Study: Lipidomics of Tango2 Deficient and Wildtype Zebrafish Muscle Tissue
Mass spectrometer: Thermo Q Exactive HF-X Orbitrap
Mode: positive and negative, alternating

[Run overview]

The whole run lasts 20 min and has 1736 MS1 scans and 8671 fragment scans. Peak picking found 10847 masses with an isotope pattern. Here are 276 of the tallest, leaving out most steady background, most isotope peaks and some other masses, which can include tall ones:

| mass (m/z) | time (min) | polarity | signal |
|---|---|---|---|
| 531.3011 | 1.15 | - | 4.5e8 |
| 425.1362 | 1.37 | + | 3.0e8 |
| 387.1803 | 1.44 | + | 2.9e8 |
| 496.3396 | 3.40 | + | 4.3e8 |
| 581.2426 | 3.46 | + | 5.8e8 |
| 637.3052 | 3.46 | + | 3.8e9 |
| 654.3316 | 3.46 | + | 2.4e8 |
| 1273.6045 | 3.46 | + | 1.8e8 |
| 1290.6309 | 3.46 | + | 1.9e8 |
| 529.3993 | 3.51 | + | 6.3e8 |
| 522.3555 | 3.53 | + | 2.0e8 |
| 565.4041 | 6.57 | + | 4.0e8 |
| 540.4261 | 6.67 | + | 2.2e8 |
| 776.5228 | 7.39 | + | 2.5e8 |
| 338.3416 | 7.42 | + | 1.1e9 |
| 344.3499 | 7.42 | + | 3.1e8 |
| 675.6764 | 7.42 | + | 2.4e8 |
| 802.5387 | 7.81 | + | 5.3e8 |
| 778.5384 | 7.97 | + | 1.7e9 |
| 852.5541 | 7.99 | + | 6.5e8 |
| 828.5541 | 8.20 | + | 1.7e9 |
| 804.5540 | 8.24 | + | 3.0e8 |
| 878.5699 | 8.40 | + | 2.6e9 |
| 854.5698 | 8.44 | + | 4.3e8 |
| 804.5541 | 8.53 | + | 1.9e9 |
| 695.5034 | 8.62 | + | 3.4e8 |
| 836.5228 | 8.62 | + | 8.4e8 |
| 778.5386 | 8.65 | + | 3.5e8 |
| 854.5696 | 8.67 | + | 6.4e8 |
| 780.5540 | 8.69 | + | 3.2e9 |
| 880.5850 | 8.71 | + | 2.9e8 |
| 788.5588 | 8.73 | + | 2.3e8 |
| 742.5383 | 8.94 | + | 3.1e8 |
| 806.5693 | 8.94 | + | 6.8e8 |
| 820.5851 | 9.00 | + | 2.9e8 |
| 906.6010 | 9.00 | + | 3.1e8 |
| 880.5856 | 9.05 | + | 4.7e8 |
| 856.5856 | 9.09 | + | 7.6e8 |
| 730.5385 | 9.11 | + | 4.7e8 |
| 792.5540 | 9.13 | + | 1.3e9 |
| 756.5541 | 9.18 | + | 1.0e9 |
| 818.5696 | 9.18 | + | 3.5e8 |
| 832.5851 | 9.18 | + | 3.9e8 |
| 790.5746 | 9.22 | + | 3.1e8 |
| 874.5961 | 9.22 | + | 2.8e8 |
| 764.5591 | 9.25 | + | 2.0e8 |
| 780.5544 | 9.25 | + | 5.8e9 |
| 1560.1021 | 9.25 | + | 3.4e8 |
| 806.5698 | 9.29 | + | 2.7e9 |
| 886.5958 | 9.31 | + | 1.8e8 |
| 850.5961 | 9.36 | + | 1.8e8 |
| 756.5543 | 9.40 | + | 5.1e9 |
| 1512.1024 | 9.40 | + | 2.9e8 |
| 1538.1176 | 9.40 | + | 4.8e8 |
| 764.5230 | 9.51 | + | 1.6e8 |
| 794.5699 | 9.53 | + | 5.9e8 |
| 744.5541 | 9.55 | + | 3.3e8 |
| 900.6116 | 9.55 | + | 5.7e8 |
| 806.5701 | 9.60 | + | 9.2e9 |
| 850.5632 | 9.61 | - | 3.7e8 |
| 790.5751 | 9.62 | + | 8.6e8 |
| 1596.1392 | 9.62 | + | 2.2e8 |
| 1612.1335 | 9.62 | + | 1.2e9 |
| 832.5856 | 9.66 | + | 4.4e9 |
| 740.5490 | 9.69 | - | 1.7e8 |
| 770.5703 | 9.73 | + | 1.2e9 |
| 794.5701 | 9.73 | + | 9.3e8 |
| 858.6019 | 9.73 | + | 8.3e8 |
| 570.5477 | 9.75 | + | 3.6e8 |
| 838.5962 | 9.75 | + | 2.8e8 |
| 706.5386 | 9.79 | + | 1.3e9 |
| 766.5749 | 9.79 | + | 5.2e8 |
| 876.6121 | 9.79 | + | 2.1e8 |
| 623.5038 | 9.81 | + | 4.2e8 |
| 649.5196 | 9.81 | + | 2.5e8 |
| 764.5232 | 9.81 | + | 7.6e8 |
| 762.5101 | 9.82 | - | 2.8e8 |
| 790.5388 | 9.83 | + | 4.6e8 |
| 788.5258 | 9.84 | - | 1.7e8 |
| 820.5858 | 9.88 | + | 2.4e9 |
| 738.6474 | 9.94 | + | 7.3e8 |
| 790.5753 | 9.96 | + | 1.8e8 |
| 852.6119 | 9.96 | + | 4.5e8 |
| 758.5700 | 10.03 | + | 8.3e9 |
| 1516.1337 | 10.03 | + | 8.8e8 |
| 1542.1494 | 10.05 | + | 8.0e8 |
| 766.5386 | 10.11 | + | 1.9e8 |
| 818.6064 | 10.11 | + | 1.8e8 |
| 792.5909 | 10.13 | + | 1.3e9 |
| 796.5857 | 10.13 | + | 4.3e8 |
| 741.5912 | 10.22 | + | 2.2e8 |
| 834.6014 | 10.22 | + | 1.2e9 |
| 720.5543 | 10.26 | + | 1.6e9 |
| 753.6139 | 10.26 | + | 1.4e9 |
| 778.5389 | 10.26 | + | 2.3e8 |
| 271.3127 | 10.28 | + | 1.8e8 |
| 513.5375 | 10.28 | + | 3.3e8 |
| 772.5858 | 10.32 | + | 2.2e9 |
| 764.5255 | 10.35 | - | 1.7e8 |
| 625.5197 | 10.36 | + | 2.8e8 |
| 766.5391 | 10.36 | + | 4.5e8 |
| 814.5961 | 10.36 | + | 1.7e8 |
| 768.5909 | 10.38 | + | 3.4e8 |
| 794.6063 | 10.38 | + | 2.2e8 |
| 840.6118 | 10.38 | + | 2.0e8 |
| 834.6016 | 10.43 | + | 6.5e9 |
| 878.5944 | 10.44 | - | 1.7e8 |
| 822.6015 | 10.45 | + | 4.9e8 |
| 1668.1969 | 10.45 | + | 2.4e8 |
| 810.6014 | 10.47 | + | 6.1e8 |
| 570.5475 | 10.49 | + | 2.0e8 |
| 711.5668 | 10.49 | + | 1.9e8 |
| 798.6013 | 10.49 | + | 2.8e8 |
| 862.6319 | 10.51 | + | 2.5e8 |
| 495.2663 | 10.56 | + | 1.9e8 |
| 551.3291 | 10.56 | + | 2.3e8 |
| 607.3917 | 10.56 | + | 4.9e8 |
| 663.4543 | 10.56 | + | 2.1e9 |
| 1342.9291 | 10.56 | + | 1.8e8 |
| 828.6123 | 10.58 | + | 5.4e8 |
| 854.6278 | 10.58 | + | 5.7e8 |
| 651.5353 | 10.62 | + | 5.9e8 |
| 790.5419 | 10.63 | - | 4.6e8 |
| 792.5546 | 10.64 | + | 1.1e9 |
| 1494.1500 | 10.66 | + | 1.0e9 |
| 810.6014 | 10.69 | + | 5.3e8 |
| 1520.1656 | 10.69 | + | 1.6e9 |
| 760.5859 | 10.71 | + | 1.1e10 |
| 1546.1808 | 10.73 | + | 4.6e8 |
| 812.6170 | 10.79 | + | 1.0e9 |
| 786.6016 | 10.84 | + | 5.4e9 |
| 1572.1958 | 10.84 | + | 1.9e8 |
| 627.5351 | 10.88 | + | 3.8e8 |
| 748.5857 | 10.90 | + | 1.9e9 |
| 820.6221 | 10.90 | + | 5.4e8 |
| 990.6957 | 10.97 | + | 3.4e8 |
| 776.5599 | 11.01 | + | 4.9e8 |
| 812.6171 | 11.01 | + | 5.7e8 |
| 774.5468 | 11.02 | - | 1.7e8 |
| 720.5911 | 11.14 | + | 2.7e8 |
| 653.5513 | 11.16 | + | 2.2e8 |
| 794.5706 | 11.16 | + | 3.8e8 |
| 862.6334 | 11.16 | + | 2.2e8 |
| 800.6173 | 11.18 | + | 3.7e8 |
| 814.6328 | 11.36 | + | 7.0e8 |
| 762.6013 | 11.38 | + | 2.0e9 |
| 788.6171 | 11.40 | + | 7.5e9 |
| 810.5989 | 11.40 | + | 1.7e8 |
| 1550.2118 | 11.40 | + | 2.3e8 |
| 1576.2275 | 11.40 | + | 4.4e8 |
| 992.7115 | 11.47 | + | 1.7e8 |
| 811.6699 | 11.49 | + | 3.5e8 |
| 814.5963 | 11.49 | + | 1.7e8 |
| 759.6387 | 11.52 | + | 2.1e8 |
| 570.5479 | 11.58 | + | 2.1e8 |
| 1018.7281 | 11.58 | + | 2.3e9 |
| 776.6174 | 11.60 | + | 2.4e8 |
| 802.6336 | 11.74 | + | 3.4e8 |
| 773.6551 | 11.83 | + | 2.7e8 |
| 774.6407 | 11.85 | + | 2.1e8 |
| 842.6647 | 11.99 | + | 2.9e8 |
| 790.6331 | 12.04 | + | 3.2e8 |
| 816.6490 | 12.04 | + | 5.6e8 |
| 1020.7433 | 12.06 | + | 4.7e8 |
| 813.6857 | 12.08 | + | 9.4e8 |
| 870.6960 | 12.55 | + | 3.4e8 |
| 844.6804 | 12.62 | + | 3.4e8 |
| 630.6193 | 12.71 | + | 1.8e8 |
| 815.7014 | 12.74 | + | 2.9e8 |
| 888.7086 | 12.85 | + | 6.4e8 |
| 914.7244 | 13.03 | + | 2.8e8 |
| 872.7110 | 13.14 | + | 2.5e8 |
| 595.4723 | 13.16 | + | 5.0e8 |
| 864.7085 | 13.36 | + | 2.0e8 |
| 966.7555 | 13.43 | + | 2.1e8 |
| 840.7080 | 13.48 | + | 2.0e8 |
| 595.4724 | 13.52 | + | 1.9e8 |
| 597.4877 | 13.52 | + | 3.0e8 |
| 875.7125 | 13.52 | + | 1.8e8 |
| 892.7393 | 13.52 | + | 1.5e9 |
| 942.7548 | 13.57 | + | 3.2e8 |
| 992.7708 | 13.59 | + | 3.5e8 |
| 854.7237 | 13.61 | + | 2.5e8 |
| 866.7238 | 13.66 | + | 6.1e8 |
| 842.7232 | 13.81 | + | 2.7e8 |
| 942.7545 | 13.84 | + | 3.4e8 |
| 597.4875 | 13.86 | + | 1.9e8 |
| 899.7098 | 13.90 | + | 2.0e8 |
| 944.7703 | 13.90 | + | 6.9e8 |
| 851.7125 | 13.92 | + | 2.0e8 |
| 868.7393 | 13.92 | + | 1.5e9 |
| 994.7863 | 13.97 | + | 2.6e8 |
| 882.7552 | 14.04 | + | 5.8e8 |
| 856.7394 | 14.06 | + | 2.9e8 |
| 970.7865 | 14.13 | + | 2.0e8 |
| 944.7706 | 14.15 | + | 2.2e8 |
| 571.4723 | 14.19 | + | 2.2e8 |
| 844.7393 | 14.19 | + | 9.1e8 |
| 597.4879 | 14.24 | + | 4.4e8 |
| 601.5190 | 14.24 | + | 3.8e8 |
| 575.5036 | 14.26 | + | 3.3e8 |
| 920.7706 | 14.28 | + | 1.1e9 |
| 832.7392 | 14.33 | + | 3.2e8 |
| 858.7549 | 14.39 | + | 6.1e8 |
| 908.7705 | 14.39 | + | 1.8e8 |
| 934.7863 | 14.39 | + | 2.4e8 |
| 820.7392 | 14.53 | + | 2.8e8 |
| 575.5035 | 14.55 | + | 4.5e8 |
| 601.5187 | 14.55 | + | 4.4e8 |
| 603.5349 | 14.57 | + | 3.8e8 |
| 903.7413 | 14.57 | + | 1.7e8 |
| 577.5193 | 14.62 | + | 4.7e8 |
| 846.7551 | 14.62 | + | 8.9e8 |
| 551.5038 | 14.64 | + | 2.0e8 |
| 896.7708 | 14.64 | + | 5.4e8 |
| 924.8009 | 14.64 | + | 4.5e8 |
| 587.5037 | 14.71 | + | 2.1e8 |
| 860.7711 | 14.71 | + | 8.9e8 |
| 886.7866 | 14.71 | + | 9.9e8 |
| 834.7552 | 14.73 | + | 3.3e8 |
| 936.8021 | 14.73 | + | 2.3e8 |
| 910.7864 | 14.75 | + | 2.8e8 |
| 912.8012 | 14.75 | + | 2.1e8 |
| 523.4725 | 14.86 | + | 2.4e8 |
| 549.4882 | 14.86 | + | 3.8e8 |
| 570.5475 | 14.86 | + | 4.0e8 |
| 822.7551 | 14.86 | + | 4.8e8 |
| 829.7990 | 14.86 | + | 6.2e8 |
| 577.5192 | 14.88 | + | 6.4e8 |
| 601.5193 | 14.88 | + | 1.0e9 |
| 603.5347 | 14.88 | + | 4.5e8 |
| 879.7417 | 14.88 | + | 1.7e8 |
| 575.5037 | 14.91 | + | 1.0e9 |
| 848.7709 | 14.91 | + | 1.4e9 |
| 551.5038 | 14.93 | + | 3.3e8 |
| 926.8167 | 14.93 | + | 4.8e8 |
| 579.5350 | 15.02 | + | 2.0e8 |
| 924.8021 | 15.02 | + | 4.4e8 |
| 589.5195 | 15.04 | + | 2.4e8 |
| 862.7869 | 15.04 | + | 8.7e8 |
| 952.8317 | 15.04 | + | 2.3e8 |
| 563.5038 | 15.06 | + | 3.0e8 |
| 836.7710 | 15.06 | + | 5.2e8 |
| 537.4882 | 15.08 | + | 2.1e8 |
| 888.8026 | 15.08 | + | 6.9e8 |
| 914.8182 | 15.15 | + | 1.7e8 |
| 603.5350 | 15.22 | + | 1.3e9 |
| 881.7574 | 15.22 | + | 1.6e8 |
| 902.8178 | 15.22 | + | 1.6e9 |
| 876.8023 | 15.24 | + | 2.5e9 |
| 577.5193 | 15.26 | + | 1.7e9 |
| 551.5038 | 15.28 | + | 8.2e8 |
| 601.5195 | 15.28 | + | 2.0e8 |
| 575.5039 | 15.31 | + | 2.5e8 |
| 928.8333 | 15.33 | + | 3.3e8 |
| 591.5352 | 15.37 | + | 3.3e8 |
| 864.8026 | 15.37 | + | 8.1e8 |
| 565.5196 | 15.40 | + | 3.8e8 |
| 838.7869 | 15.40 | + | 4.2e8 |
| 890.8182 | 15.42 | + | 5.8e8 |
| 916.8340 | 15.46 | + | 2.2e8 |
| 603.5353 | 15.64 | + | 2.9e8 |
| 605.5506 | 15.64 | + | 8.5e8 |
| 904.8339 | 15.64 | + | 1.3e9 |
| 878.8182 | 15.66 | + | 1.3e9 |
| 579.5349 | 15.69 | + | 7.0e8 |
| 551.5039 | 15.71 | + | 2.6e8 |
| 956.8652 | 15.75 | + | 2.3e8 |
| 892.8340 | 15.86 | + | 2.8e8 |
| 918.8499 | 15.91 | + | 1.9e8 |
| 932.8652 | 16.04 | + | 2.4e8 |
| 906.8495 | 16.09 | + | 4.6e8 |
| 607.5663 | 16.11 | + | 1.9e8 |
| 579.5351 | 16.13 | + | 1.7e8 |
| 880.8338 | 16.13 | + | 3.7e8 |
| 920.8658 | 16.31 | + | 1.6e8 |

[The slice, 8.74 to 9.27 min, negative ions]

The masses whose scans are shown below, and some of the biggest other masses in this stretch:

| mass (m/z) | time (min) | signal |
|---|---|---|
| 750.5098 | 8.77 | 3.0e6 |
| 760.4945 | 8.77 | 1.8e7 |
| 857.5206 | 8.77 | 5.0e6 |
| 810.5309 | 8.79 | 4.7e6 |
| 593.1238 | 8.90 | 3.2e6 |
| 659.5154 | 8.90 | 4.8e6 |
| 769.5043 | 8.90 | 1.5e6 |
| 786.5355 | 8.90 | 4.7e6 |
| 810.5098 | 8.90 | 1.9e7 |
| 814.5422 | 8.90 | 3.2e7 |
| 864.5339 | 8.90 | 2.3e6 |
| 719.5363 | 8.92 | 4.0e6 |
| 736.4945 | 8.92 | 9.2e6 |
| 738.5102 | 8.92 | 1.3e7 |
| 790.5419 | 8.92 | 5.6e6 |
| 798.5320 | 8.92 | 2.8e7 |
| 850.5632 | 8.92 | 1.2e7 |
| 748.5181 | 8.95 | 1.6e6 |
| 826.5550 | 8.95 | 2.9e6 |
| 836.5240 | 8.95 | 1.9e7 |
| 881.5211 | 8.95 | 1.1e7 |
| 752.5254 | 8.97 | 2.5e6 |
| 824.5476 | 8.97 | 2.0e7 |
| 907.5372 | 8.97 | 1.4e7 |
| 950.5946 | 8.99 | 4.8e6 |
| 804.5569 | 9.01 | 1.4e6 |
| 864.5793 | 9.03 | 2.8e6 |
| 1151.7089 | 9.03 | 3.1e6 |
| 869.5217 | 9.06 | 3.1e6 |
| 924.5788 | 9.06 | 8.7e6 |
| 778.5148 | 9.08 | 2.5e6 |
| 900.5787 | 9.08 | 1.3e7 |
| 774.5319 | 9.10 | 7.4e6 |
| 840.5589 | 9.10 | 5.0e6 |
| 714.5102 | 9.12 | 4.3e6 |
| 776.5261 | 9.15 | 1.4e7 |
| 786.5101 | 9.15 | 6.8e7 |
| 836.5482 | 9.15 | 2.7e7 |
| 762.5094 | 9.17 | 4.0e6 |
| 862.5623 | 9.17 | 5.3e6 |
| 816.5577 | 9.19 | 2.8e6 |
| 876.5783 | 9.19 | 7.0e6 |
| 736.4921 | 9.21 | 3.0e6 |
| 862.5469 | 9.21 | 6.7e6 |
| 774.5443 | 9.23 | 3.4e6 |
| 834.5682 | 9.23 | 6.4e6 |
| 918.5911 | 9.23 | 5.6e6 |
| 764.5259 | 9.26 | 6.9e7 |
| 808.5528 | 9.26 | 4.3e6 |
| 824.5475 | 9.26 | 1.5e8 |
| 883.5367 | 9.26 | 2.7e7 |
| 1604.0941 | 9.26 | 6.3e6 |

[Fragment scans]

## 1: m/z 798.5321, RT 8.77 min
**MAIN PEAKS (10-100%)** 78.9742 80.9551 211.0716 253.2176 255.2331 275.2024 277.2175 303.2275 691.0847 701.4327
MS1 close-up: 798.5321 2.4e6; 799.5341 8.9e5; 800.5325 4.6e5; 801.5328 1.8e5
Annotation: Tentative composition C43H77NO10P-.
Assigned peaks:
- 253.2176 = C16H29O2-
- 255.2331 = C16H31O2-
- 275.2024 = C18H27O2-
- 277.2175 = C18H29O2-
- 701.4327 = C36H64NO10P-•

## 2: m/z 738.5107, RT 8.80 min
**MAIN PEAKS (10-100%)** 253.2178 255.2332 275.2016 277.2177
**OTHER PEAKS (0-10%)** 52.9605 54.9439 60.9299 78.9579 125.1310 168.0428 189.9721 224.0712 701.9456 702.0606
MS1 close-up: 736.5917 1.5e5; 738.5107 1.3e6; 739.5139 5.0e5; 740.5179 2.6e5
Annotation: Tentative composition C41H73NO8P-.
Assigned peaks:
- 168.0428 = C4H11NO4P-
- 253.2178 = C16H29O2-
- 255.2332 = C16H31O2-
- 275.2016 = C18H27O2-
- 277.2177 = C18H29O2-

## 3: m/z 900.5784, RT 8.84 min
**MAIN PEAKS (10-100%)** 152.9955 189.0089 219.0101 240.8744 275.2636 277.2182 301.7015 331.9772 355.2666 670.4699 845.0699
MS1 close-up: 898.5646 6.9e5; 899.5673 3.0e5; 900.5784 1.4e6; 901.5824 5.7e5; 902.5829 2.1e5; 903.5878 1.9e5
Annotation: Likely the lipid PC 42:9 (C50H82NO8P, [M+HCOO]-).
Assigned peaks:
- 152.9955 = C3H6O5P-
- 275.2636 = C19H33N-•
- 277.2182 = C18H29O2-
- 355.2666 = C24H35O2-

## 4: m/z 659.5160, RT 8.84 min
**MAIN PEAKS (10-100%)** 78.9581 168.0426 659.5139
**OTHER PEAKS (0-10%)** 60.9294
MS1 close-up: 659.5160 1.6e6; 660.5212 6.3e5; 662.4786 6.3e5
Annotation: Tentative composition C36H72N2O6P-.

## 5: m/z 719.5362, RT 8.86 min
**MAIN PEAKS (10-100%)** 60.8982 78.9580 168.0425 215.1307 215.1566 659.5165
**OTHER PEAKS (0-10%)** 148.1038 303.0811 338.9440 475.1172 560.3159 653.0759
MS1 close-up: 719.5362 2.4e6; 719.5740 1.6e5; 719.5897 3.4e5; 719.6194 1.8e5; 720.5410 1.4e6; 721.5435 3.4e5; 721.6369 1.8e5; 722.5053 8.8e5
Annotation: Fragments are those of a sphingomyelin. Mass fits SM 32:1;O2, C37H75N2O6P, as [M+HCOO]-. Sum composition; the individual chains are not resolved.
Assigned peaks:
- 168.0425 = C8H8O4-•
- 215.1307 = C11H19O4-
- 215.1566 = C14H19N2-
- 303.0811 = C16H16O4P-
- 659.5165 = C36H72N2O6P- loss of C2H4O2

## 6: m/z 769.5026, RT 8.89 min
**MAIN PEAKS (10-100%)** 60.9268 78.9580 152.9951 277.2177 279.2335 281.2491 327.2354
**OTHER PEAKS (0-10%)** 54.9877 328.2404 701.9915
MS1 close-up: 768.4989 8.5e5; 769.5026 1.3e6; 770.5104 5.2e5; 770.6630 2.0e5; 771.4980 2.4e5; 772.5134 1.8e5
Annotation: PG 36:4, C42H75O10P, [M-H]-; phosphatidylglycerol (or its isomer BMP) by its class-specific fragments.
Assigned peaks:
- 277.2177 = C18H29O2-
- 279.2335 = C18H31O2-
- 281.2491 = C18H33O2-
- 327.2354 = C22H31O2-

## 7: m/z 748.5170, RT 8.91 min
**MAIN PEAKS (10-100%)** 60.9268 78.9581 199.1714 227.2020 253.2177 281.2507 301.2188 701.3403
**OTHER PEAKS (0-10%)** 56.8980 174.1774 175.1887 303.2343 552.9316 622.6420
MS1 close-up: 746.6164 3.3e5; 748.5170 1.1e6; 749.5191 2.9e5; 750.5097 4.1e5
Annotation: Likely the lipid PC 30:1 (C38H74NO8P, [M+HCOO]-). A better scan would help confirm this.
Assigned peaks:
- 199.1714 = C12H23O2-
- 227.2020 = C14H27O2-
- 253.2177 = C16H29O2-
- 281.2507 = C18H33O2-
- 301.2188 = C20H29O2-
- 303.2343 = C20H31O2-

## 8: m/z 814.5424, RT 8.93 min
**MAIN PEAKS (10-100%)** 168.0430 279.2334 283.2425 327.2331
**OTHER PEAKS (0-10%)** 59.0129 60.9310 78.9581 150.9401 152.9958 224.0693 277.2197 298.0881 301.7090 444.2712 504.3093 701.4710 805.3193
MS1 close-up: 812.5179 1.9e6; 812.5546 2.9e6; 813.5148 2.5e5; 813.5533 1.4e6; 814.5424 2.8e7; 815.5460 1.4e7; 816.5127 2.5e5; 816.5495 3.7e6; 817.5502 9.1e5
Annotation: Likely formula C47H78NO8P ([M-H]-, ion C47H77NO8P-). Class: Glycerophospholipids.
Assigned peaks:
- 168.0430 = C4H11NO4P-
- 224.0693 = C7H15NO5P-
- 279.2334 = C18H31O2-
- 504.3093 = C25H47NO7P-
- 701.4710 = C45H66O4P-

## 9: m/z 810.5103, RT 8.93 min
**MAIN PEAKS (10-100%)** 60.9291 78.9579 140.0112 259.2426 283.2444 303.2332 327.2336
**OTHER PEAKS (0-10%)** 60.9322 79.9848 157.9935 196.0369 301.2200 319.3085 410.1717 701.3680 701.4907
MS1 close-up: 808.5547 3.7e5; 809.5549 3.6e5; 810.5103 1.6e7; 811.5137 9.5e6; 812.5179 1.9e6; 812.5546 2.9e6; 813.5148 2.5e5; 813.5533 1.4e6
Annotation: Level 3: PE 20:4_22:6 | C47H74NO8P | [M-H]-. Double-bond positions are not determined.
Assigned peaks:
- 140.0112 = C6H4O4-•
- 283.2444 = C21H31-
- 303.2332 = C20H31O2-
- 327.2336 = C22H31O2-

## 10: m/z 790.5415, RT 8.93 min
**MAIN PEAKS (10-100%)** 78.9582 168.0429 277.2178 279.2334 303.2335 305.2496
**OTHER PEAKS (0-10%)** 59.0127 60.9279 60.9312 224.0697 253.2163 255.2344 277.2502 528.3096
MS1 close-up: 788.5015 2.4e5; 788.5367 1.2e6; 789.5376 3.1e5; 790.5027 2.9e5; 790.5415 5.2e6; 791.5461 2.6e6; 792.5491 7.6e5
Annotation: Likely formula C45H78NO8P ([M-H]-, ion C45H77NO8P-).
Chance of each structure for C45H78NO8P [M-H]-:
- PE-NMe2(18:3(9Z,12Z,15Z)/20:3(8Z,11Z,14Z)), CCC=CCC=CCC=CCCCCCCCC(=O)OCC(COP(=O)(O)OCCN(C)C)OC(=O)CCCCCCC=CCC=CCC=CCCCCC (29%)
- PE-NMe2(20:4(8Z,11Z,14Z,17Z)/18:2(9Z,12Z)), CCC=CCC=CCC=CCC=CCCCCCCC(=O)OCC(COP(=O)(O)OCCN(C)C)OC(=O)CCCCCCCC=CCC=CCCCCC (23%)
- other (48%)
Assigned peaks:
- 168.0429 = C4H11NO4P-
- 224.0697 = C7H15NO5P-
- 277.2178 = C18H29O2-
- 279.2334 = C18H31O2-
- 303.2335 = C20H31O2-
- 305.2496 = C20H33O2-

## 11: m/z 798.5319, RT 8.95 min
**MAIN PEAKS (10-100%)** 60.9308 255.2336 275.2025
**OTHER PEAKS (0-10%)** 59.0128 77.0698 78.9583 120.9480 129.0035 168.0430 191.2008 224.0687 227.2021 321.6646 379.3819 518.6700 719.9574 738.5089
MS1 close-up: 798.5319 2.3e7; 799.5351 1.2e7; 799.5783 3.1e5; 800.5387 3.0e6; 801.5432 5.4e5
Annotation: Fragments are those of a phosphatidylcholine. Mass fits PC 16:0_18:4, C42H76NO8P, as [M+HCOO]-. Chain lengths come from the fragments; sn-positions and double-bond positions are open.
Assigned peaks:
- 168.0430 = C4H11NO4P-
- 227.2021 = C14H27O2-
- 255.2336 = C16H31O2-
- 275.2025 = C18H27O2-
- 738.5089 = C41H73NO8P- loss of C2H4O2

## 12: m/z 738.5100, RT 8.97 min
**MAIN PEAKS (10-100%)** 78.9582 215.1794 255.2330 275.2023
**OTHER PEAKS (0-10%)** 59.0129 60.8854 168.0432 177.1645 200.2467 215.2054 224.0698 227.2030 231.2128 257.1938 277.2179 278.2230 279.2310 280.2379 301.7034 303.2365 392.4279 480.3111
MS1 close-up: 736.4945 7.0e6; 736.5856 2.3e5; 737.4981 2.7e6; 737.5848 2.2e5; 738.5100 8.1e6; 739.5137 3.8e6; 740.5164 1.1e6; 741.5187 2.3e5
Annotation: Likely formula C41H74NO8P ([M-H]-, ion C41H73NO8P-). Class: Glycerophospholipids.
Chance of each structure for C41H74NO8P [M-H]-:
- CCC=CCC=CCC=CCC=CCCCCC(=O)OC(COC(=O)CCCCCCCCCCCCCCC)COP(=O)(O)OCCN(C)C (20%)
- CCC=CCC=CCC=CCC=CCCCCC(=O)OCC(COP(=O)(O)OCCN(C)C)OC(=O)CCCCCCCCCCCCCCC (19%)
- other (61%)
Assigned peaks:
- 168.0432 = C4H11NO4P-
- 224.0698 = C7H15NO5P-
- 231.2128 = C17H27-
- 255.2330 = C16H31O2-
- 275.2023 = C18H27O2-
- 277.2179 = C18H29O2-
- 480.3111 = C23H47NO7P-

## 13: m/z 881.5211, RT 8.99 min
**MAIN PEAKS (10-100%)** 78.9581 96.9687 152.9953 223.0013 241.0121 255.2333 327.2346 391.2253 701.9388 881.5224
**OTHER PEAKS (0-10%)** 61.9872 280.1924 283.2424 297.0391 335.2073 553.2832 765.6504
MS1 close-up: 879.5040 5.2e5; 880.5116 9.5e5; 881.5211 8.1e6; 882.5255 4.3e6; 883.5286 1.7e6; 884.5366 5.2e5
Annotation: Fragments are those of a phosphatidylinositol. Mass fits PI 16:0_22:6, C47H79O13P, as [M-H]-. Double-bond positions are not determined.
Assigned peaks:
- 223.0013 = C6H8O7P-
- 241.0121 = C6H10O8P-
- 255.2333 = C16H31O2-
- 297.0391 = C9H14O9P-
- 327.2346 = C22H31O2-
- 391.2253 = C19H36O6P-
- 881.5224 = precursor

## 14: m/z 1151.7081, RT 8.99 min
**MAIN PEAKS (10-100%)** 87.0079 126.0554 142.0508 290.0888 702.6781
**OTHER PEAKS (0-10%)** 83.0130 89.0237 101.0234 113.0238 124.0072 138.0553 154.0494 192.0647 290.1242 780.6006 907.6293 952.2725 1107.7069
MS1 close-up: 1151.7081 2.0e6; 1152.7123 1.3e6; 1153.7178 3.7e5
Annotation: Likely formula C57H104N2O21 ([M-H]-, ion C57H103N2O21-).
Assigned peaks:
- 142.0508 = C6H8NO3-
- 290.0888 = C11H16NO8-
- 702.6781 = C46H88NO3-
- 780.6006 = C45H82NO9-
- 907.6293 = C50H87N2O12-

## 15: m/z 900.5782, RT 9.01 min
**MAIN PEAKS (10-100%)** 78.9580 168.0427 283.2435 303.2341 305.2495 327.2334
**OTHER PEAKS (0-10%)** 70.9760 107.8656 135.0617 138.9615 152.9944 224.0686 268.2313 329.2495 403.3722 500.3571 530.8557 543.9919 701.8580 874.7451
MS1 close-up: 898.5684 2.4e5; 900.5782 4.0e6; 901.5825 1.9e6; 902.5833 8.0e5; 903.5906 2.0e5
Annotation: Tentative composition C51H83NO10P-.
Assigned peaks:
- 168.0427 = C8H8O4-•
- 283.2435 = C21H31-
- 303.2341 = C20H31O2-
- 305.2495 = C20H33O2-
- 327.2334 = C22H31O2-
- 329.2495 = C22H33O2-
- 500.3571 = C34H46NO2-

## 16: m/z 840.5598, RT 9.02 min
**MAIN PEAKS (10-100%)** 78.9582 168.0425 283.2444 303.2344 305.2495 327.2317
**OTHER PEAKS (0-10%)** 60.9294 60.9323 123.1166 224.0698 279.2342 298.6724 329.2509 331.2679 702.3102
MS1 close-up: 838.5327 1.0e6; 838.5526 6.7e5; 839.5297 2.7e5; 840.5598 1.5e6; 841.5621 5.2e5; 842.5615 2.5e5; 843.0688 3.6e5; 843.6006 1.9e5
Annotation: Likely formula C49H80NO8P ([M-H]-, ion C49H79NO8P-). Class: Glycerophospholipids.
Chance of each structure for C49H80NO8P [M-H]-:
- CCC=CCC=CCC=CCC=CCC=CCC=CCCC(=O)OC(COC(=O)CCCCCCC=CCC=CCC=CCCCCC)COP(=O)(O)OCCN(C)C (19%)
- CCC=CCC=CCC=CCC=CCC=CCC=CCCC(=O)OCC(COP(=O)(O)OCCN(C)C)OC(=O)CCCCCCC=CCC=CCC=CCCCCC (16%)
- other (65%)
Assigned peaks:
- 168.0425 = C8H8O4-•
- 224.0698 = C7H15NO5P-
- 279.2342 = C18H31O2-
- 283.2444 = C21H31-
- 303.2344 = C20H31O2-
- 305.2495 = C20H33O2-
- 327.2317 = C15H36O5P-
- 329.2509 = C22H33O2-

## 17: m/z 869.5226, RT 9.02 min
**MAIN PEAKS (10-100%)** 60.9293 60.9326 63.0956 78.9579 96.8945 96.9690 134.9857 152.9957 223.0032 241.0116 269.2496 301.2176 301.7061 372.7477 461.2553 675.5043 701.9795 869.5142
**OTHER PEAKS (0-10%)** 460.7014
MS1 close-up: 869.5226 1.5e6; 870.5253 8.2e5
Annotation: phosphatidylinositol; PI 17:0_20:5; C46H79O13P; [M-H]-. Double-bond positions are not determined.
Assigned peaks:
- 96.9690 = H2O4P-
- 134.9857 = C3H4O4P-
- 152.9957 = C3H6O5P-
- 223.0032 = C6H8O7P-
- 269.2496 = C17H33O2-
- 301.2176 = C20H29O2-
- 675.5043 = C44H67O5-
- 869.5142 = precursor

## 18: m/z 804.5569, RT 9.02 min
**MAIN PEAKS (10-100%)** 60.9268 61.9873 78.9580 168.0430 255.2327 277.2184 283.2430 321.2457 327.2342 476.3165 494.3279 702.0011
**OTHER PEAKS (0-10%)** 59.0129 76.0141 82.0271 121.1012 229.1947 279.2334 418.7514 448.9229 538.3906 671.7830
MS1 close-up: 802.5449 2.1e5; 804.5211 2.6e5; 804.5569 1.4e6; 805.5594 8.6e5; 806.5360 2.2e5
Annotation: Tentative composition C46H79NO8P-.
Assigned peaks:
- 168.0430 = C4H11NO4P-
- 277.2184 = C18H29O2-
- 279.2334 = C18H31O2-
- 283.2430 = C21H31-
- 321.2457 = C20H33O3-
- 327.2342 = C22H31O2-
- 476.3165 = C24H47NO6P-

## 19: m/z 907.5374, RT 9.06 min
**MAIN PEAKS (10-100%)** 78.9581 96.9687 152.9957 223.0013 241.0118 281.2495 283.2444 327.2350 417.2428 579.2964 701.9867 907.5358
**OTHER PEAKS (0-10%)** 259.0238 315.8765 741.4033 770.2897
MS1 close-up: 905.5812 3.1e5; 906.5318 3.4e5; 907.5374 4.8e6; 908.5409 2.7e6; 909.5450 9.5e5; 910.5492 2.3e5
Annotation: [M-H]- of PI 18:1_22:6, C49H81O13P (rule-based lipid annotation). Chain lengths come from the fragments; sn-positions and double-bond positions are open.
Assigned peaks:
- 152.9957 = C3H6O5P-
- 223.0013 = C6H8O7P-
- 241.0118 = C6H10O8P-
- 259.0238 = C6H12O9P-
- 281.2495 = C18H33O2-
- 283.2444 = C21H31-
- 327.2350 = C22H31O2-
- 417.2428 = C21H38O6P-
- 579.2964 = C27H48O11P-
- 741.4033 = C38H62O12P-
- 907.5358 = precursor

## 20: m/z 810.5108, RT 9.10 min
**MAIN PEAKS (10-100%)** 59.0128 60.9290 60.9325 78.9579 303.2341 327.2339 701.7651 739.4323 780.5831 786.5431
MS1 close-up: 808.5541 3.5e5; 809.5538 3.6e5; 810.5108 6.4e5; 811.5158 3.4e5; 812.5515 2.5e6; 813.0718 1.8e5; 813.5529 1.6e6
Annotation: Composition C47H73NO8P-; not identified further. A better scan would help confirm this.

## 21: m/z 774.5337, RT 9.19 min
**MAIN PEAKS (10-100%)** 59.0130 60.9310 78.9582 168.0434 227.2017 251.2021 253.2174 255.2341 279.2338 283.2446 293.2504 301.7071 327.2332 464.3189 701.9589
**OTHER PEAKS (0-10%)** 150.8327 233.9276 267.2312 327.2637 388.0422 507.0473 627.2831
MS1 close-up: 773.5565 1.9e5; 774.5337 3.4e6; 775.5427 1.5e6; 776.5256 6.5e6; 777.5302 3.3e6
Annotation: Likely the lipid PC 32:2 (C40H76NO8P, [M+HCOO]-). A better scan would help confirm this.
Assigned peaks:
- 168.0434 = C4H11NO4P-
- 227.2017 = C14H27O2-
- 251.2021 = C16H27O2-
- 253.2174 = C16H29O2-
- 255.2341 = C16H31O2-
- 279.2338 = C18H31O2-
- 283.2446 = C21H31-
- 293.2504 = C19H33O2-

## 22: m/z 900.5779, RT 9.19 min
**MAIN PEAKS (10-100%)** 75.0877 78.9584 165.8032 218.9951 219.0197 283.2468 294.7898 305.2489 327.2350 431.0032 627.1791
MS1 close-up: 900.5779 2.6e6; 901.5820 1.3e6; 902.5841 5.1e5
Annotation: Likely the lipid PC 42:9 (C50H82NO8P, [M+HCOO]-).
Assigned peaks:
- 305.2489 = C20H33O2-
- 327.2350 = C22H31O2-

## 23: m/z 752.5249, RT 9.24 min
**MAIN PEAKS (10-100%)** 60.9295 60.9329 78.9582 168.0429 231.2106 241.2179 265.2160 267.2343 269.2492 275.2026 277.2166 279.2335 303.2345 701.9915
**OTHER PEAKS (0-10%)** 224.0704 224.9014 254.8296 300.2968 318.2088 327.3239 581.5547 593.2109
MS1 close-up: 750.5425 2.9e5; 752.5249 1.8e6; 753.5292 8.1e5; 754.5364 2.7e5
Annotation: This mass peaks at the same time as that of scan 11, and together they fit one molecule, C42H76NO8P, as [M+HCOO]- there and [M-H]- here. So this ion is probably C42H75NO8P-.
Assigned peaks:
- 168.0429 = C4H11NO4P-
- 224.0704 = C7H15NO5P-
- 241.2179 = C15H29O2-
- 267.2343 = C17H31O2-
- 269.2492 = C17H33O2-
- 275.2026 = C18H27O2-
- 279.2335 = C18H31O2-
- 303.2345 = C20H31O2-
- 318.2088 = C19H28NO3-

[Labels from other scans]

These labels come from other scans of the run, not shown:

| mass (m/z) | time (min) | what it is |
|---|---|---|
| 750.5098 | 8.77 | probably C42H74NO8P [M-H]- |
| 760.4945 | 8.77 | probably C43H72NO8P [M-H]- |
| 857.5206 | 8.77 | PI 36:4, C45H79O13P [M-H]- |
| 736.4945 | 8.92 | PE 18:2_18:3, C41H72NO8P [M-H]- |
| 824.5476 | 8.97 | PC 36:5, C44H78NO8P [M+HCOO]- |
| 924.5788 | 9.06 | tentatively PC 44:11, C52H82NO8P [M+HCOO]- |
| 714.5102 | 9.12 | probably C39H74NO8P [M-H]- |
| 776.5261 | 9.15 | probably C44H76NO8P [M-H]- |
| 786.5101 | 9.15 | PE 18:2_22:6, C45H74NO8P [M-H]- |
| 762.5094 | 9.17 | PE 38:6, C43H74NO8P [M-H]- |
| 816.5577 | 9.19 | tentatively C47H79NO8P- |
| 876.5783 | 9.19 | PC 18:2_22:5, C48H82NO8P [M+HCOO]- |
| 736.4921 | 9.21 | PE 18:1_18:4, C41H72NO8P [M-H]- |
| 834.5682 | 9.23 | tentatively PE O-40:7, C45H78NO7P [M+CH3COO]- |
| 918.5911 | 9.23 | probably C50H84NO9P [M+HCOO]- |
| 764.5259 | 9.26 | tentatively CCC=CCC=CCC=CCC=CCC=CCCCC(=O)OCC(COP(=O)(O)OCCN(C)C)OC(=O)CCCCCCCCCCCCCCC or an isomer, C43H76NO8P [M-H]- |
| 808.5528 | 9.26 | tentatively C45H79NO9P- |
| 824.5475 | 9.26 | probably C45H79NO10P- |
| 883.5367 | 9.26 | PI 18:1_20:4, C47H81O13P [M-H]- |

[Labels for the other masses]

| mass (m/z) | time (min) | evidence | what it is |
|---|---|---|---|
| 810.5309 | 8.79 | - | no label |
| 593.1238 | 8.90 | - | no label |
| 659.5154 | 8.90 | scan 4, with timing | C36H72N2O6P-, probably an in-source fragment of the molecule that gives 719.5363 (SM 32:1;O2) |
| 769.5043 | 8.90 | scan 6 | PG 36:4 or its isomer BMP, C42H75O10P [M-H]- |
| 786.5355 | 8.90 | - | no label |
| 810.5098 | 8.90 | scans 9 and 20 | PE 20:4_22:6, C47H74NO8P [M-H]- |
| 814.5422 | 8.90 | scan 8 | probably C47H78NO8P [M-H]- |
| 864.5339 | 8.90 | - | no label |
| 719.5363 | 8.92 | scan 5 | SM 32:1;O2, C37H75N2O6P [M+HCOO]- |
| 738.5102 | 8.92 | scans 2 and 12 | probably C41H74NO8P [M-H]- |
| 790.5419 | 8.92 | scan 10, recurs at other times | probably C45H78NO8P [M-H]- (perhaps background, or a peak's tail) |
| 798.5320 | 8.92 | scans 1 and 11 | PC 16:0_18:4, C42H76NO8P [M+HCOO]- |
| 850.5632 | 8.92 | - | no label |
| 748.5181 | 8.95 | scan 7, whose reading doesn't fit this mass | no label |
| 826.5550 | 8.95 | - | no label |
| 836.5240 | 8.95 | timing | probably [M+Na-2H]- of the molecule that gives 814.5422 (C47H78NO8P) |
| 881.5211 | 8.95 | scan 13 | PI 16:0_22:6, C47H79O13P [M-H]- |
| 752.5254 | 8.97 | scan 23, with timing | probably [M-H]- of the molecule that gives 798.5320 (PC 16:0_18:4) |
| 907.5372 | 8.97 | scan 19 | PI 18:1_22:6, C49H81O13P [M-H]- |
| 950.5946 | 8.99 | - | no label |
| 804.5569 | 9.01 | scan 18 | tentatively C46H79NO8P- |
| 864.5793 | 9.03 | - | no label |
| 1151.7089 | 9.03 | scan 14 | probably C57H104N2O21 [M-H]- |
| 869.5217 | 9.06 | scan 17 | PI 17:0_20:5, C46H79O13P [M-H]- |
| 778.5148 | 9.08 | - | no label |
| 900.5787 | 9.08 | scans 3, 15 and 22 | likely PC 42:9, C50H82NO8P [M+HCOO]- |
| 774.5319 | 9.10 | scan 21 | likely PC 32:2, C40H76NO8P [M+HCOO]- |
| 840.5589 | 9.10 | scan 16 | probably C49H80NO8P [M-H]- |
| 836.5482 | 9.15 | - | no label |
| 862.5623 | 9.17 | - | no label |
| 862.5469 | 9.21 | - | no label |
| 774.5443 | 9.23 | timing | probably [M-H]- of the molecule that gives 834.5682 (tentatively PE O-40:7) |
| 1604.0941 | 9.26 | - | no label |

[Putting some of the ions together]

- At 8.90 min, 2 masses probably come from one molecule, C47H78NO8P: 814.5422 [M-H]- and 836.5240 [M+Na-2H]-.
- At 8.92 min, 2 masses probably come from one molecule, PC 16:0_18:4 (C42H76NO8P): 798.5320 [M+HCOO]- and 752.5254 [M-H]-.
- At 8.92 min, 2 masses probably come from one molecule, SM 32:1;O2 (C37H75N2O6P): 719.5363 [M+HCOO]- and 659.5154 fragment.
- At 9.23 min, 2 masses probably come from one molecule, tentatively PE O-40:7 (C45H78NO7P): 834.5682 [M+CH3COO]- and 774.5443 [M-H]-.